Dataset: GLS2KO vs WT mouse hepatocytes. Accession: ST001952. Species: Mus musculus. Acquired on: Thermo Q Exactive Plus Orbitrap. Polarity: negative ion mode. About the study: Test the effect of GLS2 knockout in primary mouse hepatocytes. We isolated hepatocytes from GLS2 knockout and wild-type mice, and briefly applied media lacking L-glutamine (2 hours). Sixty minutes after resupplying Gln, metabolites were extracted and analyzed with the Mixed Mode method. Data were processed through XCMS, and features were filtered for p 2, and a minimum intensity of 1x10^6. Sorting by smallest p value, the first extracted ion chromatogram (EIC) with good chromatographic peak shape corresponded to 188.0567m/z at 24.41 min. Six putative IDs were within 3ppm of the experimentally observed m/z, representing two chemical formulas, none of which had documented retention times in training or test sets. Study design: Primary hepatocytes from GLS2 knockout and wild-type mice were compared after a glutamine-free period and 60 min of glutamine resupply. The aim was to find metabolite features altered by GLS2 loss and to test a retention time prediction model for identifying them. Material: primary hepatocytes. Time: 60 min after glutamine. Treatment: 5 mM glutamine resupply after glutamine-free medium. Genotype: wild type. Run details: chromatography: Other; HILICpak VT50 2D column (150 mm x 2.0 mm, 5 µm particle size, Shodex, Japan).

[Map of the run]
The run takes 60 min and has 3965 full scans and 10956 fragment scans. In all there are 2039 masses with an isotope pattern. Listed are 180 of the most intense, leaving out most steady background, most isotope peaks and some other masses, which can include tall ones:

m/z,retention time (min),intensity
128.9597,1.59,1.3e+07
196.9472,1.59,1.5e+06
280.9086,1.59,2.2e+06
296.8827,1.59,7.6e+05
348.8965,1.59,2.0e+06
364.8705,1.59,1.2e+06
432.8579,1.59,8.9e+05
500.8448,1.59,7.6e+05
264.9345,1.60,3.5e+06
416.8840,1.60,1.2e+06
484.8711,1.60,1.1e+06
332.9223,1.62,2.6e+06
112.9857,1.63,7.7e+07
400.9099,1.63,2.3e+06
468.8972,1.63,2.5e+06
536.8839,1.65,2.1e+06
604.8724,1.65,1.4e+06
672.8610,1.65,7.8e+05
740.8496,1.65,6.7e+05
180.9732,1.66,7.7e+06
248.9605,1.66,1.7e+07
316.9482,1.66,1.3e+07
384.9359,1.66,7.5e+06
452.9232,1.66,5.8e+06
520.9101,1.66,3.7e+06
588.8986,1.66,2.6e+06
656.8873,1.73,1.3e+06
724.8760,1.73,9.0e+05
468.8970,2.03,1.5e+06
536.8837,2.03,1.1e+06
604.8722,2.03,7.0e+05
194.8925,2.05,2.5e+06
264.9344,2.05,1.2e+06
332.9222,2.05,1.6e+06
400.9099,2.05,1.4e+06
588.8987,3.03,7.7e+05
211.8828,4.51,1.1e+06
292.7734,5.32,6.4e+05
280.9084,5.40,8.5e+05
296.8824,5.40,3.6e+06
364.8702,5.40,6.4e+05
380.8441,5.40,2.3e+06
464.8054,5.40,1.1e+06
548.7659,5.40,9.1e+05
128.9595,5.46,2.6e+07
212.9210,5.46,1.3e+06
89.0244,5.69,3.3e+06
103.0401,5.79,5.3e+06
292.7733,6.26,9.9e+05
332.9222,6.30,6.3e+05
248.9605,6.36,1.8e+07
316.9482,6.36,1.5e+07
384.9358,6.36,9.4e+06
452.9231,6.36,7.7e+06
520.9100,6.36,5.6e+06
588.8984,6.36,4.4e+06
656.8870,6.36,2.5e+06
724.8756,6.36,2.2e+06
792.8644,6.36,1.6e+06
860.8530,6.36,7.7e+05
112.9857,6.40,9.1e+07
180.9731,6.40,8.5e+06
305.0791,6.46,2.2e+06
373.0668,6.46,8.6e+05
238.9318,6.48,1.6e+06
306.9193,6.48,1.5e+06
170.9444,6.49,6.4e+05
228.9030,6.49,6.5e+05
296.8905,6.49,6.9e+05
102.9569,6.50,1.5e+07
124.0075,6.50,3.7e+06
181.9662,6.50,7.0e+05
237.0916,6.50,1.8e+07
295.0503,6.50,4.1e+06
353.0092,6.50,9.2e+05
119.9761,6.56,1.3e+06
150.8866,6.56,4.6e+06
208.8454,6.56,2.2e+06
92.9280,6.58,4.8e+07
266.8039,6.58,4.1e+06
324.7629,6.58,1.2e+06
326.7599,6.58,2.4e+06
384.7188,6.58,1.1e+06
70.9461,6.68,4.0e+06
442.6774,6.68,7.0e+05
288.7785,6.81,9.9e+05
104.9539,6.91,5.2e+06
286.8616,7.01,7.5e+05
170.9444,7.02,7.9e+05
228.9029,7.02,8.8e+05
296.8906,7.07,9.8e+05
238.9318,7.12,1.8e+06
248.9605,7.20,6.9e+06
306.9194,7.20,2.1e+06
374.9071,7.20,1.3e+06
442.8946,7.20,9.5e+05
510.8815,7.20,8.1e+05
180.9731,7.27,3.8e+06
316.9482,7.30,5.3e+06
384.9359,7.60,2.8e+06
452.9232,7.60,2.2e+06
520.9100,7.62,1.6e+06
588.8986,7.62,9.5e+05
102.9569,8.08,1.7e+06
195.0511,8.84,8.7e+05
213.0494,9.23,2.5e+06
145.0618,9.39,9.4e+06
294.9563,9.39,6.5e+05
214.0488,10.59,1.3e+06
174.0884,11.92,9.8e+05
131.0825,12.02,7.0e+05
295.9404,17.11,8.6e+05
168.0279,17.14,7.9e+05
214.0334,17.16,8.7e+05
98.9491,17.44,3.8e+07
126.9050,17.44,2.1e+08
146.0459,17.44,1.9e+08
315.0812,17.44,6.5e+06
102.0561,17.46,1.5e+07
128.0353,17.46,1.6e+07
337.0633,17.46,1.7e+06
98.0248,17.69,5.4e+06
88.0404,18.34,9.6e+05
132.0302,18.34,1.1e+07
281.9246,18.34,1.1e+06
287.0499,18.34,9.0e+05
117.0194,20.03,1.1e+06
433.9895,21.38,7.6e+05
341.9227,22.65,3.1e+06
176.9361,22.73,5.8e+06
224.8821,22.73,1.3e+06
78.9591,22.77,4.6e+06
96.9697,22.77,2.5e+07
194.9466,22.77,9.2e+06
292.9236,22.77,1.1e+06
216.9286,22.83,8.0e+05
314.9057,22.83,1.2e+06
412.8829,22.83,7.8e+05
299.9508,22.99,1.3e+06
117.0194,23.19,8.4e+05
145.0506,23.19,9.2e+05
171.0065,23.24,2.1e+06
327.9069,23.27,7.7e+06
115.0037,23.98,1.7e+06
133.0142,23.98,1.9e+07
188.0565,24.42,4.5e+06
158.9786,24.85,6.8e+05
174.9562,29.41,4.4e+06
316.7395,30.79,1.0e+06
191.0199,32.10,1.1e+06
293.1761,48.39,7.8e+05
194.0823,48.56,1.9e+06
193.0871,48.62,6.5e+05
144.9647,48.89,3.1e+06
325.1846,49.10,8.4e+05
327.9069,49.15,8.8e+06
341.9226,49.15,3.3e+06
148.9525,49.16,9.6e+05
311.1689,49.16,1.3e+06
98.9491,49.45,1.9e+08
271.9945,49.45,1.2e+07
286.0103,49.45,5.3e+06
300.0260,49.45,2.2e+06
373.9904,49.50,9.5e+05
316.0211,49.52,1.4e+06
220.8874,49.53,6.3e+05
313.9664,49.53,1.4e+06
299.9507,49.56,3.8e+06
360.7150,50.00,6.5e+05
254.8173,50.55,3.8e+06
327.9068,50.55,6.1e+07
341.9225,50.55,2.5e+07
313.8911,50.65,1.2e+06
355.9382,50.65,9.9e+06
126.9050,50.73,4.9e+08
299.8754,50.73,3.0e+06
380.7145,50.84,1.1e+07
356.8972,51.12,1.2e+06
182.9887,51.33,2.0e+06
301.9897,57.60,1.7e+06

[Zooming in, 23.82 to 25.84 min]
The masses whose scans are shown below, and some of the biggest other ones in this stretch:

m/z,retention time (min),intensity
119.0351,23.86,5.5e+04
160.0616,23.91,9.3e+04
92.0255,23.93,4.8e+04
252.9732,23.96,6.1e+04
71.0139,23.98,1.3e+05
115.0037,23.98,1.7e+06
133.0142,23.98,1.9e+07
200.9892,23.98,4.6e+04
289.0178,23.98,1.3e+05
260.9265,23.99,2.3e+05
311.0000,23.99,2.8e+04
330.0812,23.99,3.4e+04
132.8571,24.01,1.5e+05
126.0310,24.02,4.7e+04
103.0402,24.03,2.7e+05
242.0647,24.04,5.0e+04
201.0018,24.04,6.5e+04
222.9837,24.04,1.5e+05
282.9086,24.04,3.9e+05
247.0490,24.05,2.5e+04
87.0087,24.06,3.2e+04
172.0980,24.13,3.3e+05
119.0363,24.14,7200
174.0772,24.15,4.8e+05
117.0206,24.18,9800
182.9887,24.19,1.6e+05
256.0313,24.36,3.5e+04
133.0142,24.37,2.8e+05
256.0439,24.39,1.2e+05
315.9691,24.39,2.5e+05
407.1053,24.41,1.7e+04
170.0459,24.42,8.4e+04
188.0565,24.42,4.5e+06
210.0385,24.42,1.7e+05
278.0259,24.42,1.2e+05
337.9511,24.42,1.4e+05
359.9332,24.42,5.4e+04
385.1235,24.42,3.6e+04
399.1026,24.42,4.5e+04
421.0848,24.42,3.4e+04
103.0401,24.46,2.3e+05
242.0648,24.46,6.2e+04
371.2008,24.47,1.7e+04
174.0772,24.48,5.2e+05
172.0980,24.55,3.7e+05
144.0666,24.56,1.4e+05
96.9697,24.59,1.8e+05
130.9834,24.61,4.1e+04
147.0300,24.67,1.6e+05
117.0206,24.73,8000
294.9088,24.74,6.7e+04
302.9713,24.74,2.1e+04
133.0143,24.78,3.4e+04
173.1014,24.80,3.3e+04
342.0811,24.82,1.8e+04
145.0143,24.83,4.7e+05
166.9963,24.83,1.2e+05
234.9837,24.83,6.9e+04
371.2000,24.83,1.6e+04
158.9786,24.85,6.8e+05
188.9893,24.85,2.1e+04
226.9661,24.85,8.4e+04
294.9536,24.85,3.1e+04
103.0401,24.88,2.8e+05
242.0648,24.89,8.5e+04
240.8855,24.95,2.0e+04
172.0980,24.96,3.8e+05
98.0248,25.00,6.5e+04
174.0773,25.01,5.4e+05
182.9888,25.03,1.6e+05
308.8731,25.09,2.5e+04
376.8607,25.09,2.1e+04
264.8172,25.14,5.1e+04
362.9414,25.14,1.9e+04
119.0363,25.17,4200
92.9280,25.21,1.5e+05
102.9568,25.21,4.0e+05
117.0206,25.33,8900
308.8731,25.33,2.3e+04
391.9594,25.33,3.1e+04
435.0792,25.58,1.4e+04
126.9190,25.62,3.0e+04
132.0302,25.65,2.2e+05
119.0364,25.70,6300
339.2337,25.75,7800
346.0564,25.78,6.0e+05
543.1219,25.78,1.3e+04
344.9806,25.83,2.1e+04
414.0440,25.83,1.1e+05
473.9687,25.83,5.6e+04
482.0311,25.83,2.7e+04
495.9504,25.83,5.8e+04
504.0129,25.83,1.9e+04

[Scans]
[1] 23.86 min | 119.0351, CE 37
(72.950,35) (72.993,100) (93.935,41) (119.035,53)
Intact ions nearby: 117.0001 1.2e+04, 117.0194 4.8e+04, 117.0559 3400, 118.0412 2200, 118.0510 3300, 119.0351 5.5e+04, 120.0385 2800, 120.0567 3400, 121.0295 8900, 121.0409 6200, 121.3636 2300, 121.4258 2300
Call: Composition C4H7O4-; not identified further. (p = 1.00).
Peak assignments: m/z 72.993 C2HO3-; m/z 119.035 C4H7O4- precursor

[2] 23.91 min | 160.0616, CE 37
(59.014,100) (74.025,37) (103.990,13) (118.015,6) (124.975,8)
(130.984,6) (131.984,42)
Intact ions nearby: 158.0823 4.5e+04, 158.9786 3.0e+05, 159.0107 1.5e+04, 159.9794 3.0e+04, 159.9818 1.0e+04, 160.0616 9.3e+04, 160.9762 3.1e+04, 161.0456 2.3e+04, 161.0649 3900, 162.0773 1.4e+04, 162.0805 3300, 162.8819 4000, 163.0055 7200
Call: Composition C6H10NO4-; not identified further. (p = 0.99).
Peak assignments: m/z 59.014 C2H3O2-; m/z 74.025 C2H4NO2-; m/z 118.015 C3H4NO4-

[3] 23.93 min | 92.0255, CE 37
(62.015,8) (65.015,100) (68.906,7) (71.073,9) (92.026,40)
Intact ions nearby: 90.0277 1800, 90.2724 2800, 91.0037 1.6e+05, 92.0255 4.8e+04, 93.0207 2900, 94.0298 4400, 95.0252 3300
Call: Ion C4H2N3-, likely [M-H]- of C4H3N3; structure open. (p = 0.93).
Chance of each structure for C4H3N3 [M-H]-: 2-(aminomethylidene)propanedinitrile, N#CC(C#N)=CN: 14%; 1H-pyrazole-3-carbonitrile, N#Cc1cc[nH]n1: 4%; other: 82%
Peak assignments: m/z 65.015 C3HN2-; m/z 92.026 C4H2N3- precursor

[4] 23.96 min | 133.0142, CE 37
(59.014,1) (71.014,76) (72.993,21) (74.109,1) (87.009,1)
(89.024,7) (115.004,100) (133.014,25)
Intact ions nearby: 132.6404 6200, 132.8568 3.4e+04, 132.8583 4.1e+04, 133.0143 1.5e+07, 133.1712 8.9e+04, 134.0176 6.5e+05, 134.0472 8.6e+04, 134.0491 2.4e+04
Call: Composition C4H5O5-; not identified further. (p = 1.00).
Peak assignments: m/z 71.014 C3H3O2-; m/z 72.993 C2HO3-; m/z 89.024 C3H5O3-; m/z 115.004 C4H3O4-; m/z 133.014 C4H5O5- precursor

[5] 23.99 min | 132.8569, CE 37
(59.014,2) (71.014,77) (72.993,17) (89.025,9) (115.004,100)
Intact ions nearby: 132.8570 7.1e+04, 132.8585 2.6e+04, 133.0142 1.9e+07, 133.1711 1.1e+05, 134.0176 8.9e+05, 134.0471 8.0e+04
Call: Unassigned. The spectrum may be mixed.

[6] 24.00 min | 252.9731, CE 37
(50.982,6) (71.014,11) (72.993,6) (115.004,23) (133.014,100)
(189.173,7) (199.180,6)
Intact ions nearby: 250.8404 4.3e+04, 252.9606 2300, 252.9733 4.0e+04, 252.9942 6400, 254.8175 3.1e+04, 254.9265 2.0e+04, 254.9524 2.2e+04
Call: Not annotated.

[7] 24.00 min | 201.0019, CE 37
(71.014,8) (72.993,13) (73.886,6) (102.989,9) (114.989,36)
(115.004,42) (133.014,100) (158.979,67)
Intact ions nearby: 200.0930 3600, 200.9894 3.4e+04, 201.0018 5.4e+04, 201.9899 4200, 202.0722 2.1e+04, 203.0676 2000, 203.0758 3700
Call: Likely Malic acid, O=C(O)CC(O)C(=O)O (C4H6O5, [M-H+HCOONa]-). Another ion of the same compound would help confirm this. (p = 0.77).
Peak assignments: m/z 71.014 C3H3O2-; m/z 72.993 C2HO3-; m/z 115.004 C4H3O4-; m/z 133.014 C4H5O5-

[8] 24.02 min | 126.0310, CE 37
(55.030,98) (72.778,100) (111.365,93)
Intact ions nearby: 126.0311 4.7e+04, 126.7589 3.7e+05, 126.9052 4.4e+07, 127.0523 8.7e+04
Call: Composition C4H4N3O2-; not identified further. Another ion of the same compound would help confirm this. Much of the strong signal is not assigned to this ion.

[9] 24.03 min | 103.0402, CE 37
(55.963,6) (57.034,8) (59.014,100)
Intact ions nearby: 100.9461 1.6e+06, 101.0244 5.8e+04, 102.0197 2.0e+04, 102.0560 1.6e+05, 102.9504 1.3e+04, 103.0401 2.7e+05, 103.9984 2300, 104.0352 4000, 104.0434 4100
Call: Composition C4H7O3-; not identified further. (p = 1.00).
Peak assignments: m/z 57.034 C3H5O-; m/z 59.014 C2H3O2-

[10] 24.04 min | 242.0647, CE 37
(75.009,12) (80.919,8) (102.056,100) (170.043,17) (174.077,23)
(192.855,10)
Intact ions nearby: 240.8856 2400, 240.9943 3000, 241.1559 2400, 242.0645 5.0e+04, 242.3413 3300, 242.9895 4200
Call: Ion C8H13NNaO6-, likely [M-H+HCOONa]- of C7H13NO4; structure open. Another ion of the same compound would help confirm this. (p = 0.92).
Peak assignments: m/z 75.009 C2H3O3-; m/z 102.056 C4H8NO2-; m/z 170.043 C5H9NNaO4-; m/z 174.077 C7H12NO4-

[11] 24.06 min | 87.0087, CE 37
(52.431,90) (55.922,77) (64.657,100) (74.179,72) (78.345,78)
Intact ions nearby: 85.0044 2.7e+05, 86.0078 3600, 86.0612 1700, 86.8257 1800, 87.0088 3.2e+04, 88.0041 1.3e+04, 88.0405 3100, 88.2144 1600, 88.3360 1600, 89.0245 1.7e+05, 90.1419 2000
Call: Composition C3H3O3-; not identified further. Another ion of the same compound would help confirm this. Much of the strong signal is not assigned to this ion.

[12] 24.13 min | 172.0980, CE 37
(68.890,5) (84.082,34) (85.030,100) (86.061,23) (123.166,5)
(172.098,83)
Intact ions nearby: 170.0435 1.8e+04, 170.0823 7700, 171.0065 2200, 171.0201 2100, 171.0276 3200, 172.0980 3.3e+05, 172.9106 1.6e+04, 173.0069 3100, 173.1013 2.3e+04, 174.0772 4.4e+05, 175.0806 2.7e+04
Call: Composition C8H14NO3-; not identified further. (p = 1.00).
Peak assignments: m/z 84.082 C5H10N-; m/z 85.030 C4H5O2-; m/z 86.061 C4H8NO-; m/z 172.098 C8H14NO3- precursor

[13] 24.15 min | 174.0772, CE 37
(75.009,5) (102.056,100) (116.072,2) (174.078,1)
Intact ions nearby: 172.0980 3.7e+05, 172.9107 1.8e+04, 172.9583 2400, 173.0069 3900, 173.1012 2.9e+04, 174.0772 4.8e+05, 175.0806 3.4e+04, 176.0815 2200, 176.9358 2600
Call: Ion C7H12NO4-, likely [M-H]- of C7H13NO4; structure open. (p = 0.98).
Peak assignments: m/z 75.009 C2H3O3-; m/z 102.056 C4H8NO2-; m/z 174.078 C7H12NO4- precursor

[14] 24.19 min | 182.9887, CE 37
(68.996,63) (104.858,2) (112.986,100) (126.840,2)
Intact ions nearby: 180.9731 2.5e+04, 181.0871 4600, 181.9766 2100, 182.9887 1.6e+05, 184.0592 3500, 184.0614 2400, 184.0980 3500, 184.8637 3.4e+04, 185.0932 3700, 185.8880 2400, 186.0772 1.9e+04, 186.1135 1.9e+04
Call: Composition C3HF6O2-; not identified further. (p = 0.96).
Peak assignments: m/z 68.996 CF3-; m/z 112.986 C2F3O2-

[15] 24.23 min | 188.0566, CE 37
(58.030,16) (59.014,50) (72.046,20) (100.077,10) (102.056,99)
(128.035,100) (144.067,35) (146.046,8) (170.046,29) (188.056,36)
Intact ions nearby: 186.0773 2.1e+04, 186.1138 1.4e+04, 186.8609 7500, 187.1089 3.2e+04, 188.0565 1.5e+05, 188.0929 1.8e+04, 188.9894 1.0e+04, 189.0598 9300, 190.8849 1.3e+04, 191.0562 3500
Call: [M-H]- of N-acetyl-dl-glutamic acid (C7H11NO5); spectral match. CC(=O)NC(CCC(=O)O)C(=O)O Isomers are not excluded.
Peak assignments: m/z 58.030 C2H4NO-; m/z 59.014 C2H3O2- acetate or sugar cross-ring ion; m/z 100.077 C5H10NO-; m/z 102.056 C4H8NO2-; m/z 128.035 C5H6NO3- (*CC(NC(C)=O)C(=O)O); m/z 144.067 C6H10NO3-; m/z 146.046 C5H8NO4-; m/z 170.046 C7H8NO4-; m/z 188.056 C7H10NO5- precursor

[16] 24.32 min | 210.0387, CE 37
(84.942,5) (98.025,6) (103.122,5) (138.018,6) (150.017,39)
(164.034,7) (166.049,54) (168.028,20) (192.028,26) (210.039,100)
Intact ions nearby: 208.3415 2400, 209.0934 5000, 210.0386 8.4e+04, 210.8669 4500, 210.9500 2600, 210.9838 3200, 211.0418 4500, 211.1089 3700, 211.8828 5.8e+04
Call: Appears at about the same time as scan 15, and the two masses fit one molecule, C7H11NO5, as [M-H]- there and [M+Na-2H]- here. That would make the ion C7H9NNaO5-.
Peak assignments: m/z 98.025 C4H4NO2-; m/z 138.018 C4H5NNaO3-; m/z 150.017 C5H5NNaO3-; m/z 166.049 C6H9NNaO3-; m/z 168.028 C5H7NNaO4-; m/z 192.028 C7H7NNaO4-; m/z 210.039 C7H9NNaO5- precursor

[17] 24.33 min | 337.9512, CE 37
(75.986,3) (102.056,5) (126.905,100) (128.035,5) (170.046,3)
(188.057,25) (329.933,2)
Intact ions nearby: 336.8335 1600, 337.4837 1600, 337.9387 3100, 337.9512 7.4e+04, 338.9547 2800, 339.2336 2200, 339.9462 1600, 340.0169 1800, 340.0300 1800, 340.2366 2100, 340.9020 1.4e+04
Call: Unknown.

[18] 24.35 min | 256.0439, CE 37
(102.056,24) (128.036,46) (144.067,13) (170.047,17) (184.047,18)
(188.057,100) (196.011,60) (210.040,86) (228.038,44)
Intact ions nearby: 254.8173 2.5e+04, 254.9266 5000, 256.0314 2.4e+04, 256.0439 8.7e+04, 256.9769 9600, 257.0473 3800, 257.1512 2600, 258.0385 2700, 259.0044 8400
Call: Comes out with scan 15, and the two masses fit one molecule, C7H11NO5, as [M-H]- there and [M-H+HCOONa]- here. That would make the ion C8H11NNaO7-.
Peak assignments: m/z 102.056 C4H8NO2-; m/z 128.036 C5H6NO3-; m/z 144.067 C6H10NO3-; m/z 170.047 C7H8NO4-; m/z 184.047 C4H10NO7-; m/z 188.057 C7H10NO5-

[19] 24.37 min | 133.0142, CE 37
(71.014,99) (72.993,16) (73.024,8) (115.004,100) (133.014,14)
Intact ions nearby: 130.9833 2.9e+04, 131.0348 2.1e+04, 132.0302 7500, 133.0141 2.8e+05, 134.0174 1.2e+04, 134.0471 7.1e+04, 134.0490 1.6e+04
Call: Composition C4H5O5-; not identified further. (p = 1.00).
Peak assignments: m/z 71.014 C3H3O2-; m/z 72.993 C2HO3-; m/z 115.004 C4H3O4-; m/z 133.014 C4H5O5- precursor

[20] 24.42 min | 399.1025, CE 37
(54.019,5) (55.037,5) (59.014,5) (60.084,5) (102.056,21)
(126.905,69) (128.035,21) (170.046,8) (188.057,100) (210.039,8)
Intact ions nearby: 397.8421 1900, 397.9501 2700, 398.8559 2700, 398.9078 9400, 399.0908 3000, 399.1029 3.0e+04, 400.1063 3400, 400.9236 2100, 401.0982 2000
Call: Appears at about the same time as scan 15, and the two masses fit one molecule, C7H11NO5, as [M-H]- there and [2M+Na-2H]- here. From this scan alone: No confident match or formula.

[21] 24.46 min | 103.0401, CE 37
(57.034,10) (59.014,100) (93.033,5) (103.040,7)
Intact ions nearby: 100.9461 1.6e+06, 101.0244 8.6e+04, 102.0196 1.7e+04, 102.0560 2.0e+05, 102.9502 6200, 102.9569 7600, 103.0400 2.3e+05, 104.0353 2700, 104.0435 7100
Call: Composition C4H7O3-; not identified further. (p = 1.00).
Peak assignments: m/z 57.034 C3H5O-; m/z 59.014 C2H3O2-; m/z 103.040 C4H7O3- precursor

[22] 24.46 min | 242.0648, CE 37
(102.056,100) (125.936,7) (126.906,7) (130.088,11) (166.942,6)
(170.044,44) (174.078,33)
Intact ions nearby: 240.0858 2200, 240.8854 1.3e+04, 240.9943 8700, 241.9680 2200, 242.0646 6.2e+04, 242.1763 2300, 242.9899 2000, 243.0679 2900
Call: Ion C8H13NNaO6-, likely [M-H+HCOONa]- of C7H13NO4; structure open. Another ion of the same compound would help confirm this. (p = 0.92).
Peak assignments: m/z 102.056 C4H8NO2-; m/z 130.088 C6H12NO2-; m/z 170.044 C5H9NNaO4-; m/z 174.078 C7H12NO4-

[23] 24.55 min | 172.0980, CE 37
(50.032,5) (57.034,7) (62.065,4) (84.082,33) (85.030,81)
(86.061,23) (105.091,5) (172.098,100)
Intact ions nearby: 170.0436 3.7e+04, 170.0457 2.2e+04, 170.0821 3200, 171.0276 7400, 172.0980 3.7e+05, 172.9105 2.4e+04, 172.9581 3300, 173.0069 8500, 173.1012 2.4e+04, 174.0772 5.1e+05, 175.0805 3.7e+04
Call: Composition C8H14NO3-; not identified further. (p = 1.00).
Peak assignments: m/z 57.034 C3H5O-; m/z 84.082 C5H10N-; m/z 85.030 C4H5O2-; m/z 86.061 C4H8NO-; m/z 105.091 C5H13O2-; m/z 172.098 C8H14NO3- precursor

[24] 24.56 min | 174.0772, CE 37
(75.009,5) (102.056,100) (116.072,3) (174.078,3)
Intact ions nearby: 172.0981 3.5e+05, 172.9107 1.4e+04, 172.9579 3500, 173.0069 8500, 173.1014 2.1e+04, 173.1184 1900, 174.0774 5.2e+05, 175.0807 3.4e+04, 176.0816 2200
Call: Ion C7H12NO4-, likely [M-H]- of C7H13NO4; structure open. (p = 0.98).
Peak assignments: m/z 75.009 C2H3O3-; m/z 102.056 C4H8NO2-; m/z 174.078 C7H12NO4- precursor

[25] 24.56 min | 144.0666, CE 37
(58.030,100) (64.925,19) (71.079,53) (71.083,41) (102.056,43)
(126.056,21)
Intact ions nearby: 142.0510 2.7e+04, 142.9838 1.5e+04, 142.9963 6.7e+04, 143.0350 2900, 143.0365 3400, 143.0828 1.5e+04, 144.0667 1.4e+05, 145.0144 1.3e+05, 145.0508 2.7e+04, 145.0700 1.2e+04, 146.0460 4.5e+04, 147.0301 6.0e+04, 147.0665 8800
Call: Ion C6H10NO3-, likely [M-H]- of C6H11NO3; structure open. (p = 0.98).
Chance of each structure for C6H11NO3 [M-H]-: 4-acetamidobutanoate, CC(=O)NCCCC(=O)O: 17%; 3-acetamidobutanoic acid, CC(=O)NC(C)CC(=O)O: 11%; 2-acetamidobutanoic acid, CCC(NC(C)=O)C(=O)O: 5%; other: 67%
Peak assignments: m/z 58.030 C2H4NO-; m/z 102.056 C4H8NO2-; m/z 126.056 C6H8NO2-

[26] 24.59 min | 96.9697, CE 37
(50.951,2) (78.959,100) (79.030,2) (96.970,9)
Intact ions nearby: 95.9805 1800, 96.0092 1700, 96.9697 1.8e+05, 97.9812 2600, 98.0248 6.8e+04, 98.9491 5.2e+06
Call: Composition H2O4P-; not identified further. May be an in-source fragment. (p = 0.92).
Peak assignments: m/z 78.959 O3P-; m/z 96.970 H2O4P- precursor

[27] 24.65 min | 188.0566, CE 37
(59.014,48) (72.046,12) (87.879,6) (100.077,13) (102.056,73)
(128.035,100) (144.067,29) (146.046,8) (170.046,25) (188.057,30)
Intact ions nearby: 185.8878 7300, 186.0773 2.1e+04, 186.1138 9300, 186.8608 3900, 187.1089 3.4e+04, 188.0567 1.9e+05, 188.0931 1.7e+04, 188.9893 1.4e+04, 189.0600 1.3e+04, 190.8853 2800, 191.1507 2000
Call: [M-H]- of N-acetyl-dl-glutamic acid (C7H11NO5); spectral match. C(C)(=O)NC(CCC(=O)O)C(=O)O.
Peak assignments: m/z 59.014 C2H3O2- acetate or sugar cross-ring ion; m/z 100.077 C5H10NO-; m/z 102.056 C4H8NO2-; m/z 128.035 C5H6NO3- (*CC(NC(C)=O)C(=O)O); m/z 144.067 C6H10NO3-; m/z 146.046 C5H8NO4-; m/z 170.046 C7H8NO4-; m/z 188.057 C7H10NO5- precursor

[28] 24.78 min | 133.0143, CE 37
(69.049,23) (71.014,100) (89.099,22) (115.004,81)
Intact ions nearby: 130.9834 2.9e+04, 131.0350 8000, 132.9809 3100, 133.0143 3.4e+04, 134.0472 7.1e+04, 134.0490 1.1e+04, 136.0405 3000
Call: Composition C4H5O5-; not identified further. (p = 1.00).
Peak assignments: m/z 71.014 C3H3O2-; m/z 115.004 C4H3O4-

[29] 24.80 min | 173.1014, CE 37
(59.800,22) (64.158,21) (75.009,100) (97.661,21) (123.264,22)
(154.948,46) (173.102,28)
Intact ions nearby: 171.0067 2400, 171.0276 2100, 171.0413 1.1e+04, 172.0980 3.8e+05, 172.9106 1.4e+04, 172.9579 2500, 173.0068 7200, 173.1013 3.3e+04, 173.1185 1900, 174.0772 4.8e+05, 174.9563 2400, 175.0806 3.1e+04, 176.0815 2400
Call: Ion formula probably C8H14NO3-. The selected precursor is its M+1 isotope peak.

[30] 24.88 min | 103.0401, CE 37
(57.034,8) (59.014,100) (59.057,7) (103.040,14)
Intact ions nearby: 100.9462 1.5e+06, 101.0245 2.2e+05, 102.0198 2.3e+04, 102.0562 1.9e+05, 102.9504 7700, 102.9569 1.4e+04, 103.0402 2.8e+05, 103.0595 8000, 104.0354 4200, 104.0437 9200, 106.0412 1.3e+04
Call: Composition C4H7O3-; not identified further. (p = 1.00).
Peak assignments: m/z 57.034 C3H5O-; m/z 59.014 C2H3O2-; m/z 103.040 C4H7O3- precursor

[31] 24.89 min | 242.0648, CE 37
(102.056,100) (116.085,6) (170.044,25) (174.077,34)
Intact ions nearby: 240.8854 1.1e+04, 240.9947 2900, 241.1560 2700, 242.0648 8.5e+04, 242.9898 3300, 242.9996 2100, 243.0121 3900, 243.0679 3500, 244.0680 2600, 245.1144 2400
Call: Ion C8H13NNaO6-, likely [M-H+HCOONa]- of C7H13NO4; structure open. Another ion of the same compound would help confirm this. (p = 0.92).
Peak assignments: m/z 102.056 C4H8NO2-; m/z 170.044 C5H9NNaO4-; m/z 174.077 C7H12NO4-

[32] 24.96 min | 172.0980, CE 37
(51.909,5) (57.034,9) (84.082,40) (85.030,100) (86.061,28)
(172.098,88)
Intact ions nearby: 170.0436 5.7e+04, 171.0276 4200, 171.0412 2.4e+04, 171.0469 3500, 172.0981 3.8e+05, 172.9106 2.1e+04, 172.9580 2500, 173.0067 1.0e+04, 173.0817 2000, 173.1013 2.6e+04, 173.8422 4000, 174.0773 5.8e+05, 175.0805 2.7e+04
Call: Composition C8H14NO3-; not identified further. (p = 1.00).
Peak assignments: m/z 57.034 C3H5O-; m/z 84.082 C5H10N-; m/z 85.030 C4H5O2-; m/z 86.061 C4H8NO-; m/z 172.098 C8H14NO3- precursor

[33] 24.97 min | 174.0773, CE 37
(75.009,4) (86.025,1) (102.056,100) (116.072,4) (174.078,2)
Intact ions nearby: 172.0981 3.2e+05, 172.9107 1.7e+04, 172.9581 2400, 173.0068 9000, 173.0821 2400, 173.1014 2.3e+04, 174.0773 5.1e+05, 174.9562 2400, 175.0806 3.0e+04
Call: Ion C7H12NO4-, likely [M-H]- of C7H13NO4; structure open. (p = 0.98).
Peak assignments: m/z 102.056 C4H8NO2-; m/z 174.078 C7H12NO4- precursor

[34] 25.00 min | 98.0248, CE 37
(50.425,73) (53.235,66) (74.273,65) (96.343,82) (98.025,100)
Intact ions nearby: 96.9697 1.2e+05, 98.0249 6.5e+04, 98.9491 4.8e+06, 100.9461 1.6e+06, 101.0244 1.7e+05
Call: Composition C4H4NO2-; not identified further. This scan alone may not settle the call. Much of the strong signal is not assigned to this ion.

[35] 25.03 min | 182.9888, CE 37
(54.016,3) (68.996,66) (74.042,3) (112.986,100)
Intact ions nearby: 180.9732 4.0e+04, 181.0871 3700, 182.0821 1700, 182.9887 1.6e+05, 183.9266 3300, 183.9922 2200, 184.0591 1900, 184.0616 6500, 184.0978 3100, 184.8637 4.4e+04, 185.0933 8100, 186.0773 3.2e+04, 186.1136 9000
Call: Composition C3HF6O2-; not identified further. (p = 0.96).
Peak assignments: m/z 68.996 CF3-; m/z 112.986 C2F3O2-

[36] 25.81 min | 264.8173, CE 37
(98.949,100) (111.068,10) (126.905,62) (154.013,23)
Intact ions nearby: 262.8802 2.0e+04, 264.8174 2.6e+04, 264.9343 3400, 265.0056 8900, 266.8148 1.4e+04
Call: Reads as inorganic or metal-containing ion. (p = 0.65)

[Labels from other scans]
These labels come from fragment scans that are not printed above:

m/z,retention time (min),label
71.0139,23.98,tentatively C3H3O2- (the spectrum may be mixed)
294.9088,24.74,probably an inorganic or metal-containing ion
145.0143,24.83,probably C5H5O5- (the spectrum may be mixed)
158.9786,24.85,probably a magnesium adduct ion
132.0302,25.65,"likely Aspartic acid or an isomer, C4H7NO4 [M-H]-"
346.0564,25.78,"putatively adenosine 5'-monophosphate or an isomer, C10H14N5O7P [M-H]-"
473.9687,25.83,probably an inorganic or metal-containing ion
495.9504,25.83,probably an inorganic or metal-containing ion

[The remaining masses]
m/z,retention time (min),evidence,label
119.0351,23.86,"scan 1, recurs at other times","C4H7O4- (perhaps background, or a peak's tail)"
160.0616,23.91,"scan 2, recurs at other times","C6H10NO4- (perhaps background, or a peak's tail)"
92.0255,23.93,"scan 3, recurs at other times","probably C4H3N3 [M-H]- (perhaps background, or a peak's tail)"
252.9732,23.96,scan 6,not assigned
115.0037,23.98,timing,probably [M-H-H2O]- of the molecule that gives 201.0018 (likely Malic acid)
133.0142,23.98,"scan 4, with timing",probably [M-H]- of the molecule that gives 201.0018 (likely Malic acid)
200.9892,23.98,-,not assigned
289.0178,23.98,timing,probably [2M+Na-2H]- of the molecule that gives 201.0018 (likely Malic acid)
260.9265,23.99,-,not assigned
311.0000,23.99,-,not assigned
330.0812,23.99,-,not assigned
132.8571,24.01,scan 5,not assigned
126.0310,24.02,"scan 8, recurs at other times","probably C4H4N3O2- (the spectrum may be mixed) (perhaps background, or a peak's tail)"
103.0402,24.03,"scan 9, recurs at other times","C4H7O3- (perhaps background, or a peak's tail)"
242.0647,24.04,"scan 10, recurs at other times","probably C7H13NO4 [M-H+HCOONa]- (perhaps background, or a peak's tail)"
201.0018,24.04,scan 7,"likely Malic acid, C4H6O5 [M-H+HCOONa]-"
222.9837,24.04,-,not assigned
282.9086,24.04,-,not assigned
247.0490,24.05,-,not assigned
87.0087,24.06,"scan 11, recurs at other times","probably C3H3O3- (the spectrum may be mixed) (perhaps background, or a peak's tail)"
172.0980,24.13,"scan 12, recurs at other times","C8H14NO3- (perhaps background, or a peak's tail)"
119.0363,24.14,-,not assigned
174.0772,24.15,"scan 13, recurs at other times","probably C7H13NO4 [M-H]- (perhaps background, or a peak's tail)"
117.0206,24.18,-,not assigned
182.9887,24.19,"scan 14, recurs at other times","C3HF6O2- (perhaps background, or a peak's tail)"
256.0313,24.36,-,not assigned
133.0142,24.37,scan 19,C4H5O5-
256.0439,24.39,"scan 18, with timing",probably [M-H+HCOONa]- of the molecule that gives 188.0565 (putatively N-acetyl-dl-glutamic acid)
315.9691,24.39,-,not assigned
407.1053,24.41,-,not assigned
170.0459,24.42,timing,probably [M-H-H2O]- of the molecule that gives 188.0565 (putatively N-acetyl-dl-glutamic acid)
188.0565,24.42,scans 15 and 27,"putatively N-acetyl-dl-glutamic acid, C7H11NO5 [M-H]-"
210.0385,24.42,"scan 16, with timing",probably [M+Na-2H]- of the molecule that gives 188.0565 (putatively N-acetyl-dl-glutamic acid)
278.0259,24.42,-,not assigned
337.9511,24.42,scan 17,not assigned
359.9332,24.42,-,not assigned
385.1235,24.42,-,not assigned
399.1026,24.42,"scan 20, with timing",probably [2M+Na-2H]- of the molecule that gives 188.0565 (putatively N-acetyl-dl-glutamic acid)
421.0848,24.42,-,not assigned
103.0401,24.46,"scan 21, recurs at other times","C4H7O3- (perhaps background, or a peak's tail)"
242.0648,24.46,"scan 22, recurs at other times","probably C7H13NO4 [M-H+HCOONa]- (perhaps background, or a peak's tail)"
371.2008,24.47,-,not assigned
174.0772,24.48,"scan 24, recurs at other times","probably C7H13NO4 [M-H]- (perhaps background, or a peak's tail)"
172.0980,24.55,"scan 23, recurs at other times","C8H14NO3- (perhaps background, or a peak's tail)"
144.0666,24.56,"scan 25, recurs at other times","probably C6H11NO3 [M-H]- (perhaps background, or a peak's tail)"
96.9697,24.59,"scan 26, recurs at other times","probably H2O4P- (perhaps background, or a peak's tail)"
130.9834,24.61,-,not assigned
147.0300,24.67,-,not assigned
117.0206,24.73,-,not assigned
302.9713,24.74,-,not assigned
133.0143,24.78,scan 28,C4H5O5-
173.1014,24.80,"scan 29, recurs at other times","perhaps an isotope peak of C8H14NO3- (perhaps background, or a peak's tail)"
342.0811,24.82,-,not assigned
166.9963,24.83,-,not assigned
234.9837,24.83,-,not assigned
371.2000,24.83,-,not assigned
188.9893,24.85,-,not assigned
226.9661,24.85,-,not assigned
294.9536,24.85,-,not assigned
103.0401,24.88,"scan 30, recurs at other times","C4H7O3- (perhaps background, or a peak's tail)"
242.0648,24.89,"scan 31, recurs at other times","probably C7H13NO4 [M-H+HCOONa]- (perhaps background, or a peak's tail)"
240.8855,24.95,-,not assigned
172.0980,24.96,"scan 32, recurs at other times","C8H14NO3- (perhaps background, or a peak's tail)"
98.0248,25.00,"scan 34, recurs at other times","probably C4H4NO2- (the spectrum may be mixed) (perhaps background, or a peak's tail)"
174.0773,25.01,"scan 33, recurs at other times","probably C7H13NO4 [M-H]- (perhaps background, or a peak's tail)"
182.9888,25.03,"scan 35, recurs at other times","C3HF6O2- (perhaps background, or a peak's tail)"
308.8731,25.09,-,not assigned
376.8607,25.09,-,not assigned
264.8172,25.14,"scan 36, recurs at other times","probably an inorganic or metal-containing ion (perhaps background, or a peak's tail)"
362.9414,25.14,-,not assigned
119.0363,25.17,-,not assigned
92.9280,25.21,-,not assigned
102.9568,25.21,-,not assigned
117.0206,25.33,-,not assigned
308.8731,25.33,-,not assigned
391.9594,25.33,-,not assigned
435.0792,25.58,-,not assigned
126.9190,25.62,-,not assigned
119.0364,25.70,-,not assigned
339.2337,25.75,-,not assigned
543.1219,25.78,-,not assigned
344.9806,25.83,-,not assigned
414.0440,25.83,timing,probably [M-H+HCOONa]- of the molecule that gives 346.0564 (putatively adenosine 5'-monophosphate or an isomer)
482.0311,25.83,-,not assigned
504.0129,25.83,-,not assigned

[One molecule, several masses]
- At 24.04 min, 4 masses probably come from one molecule, likely Malic acid (C4H6O5): 201.0018 [M-H+HCOONa]-, 133.0142 [M-H]-, 115.0037 [M-H-H2O]- and 289.0178 [2M+Na-2H]-.
- At 24.42 min, 5 masses probably come from one molecule, putatively N-acetyl-dl-glutamic acid (C7H11NO5): 188.0565 [M-H]-, 210.0385 [M+Na-2H]-, 256.0439 [M-H+HCOONa]-, 170.0459 [M-H-H2O]- and 399.1026 [2M+Na-2H]-.
- At 25.78 min, 2 masses probably come from one molecule, putatively adenosine 5'-monophosphate or an isomer (C10H14N5O7P): 346.0564 [M-H]- and 414.0440 [M-H+HCOONa]-.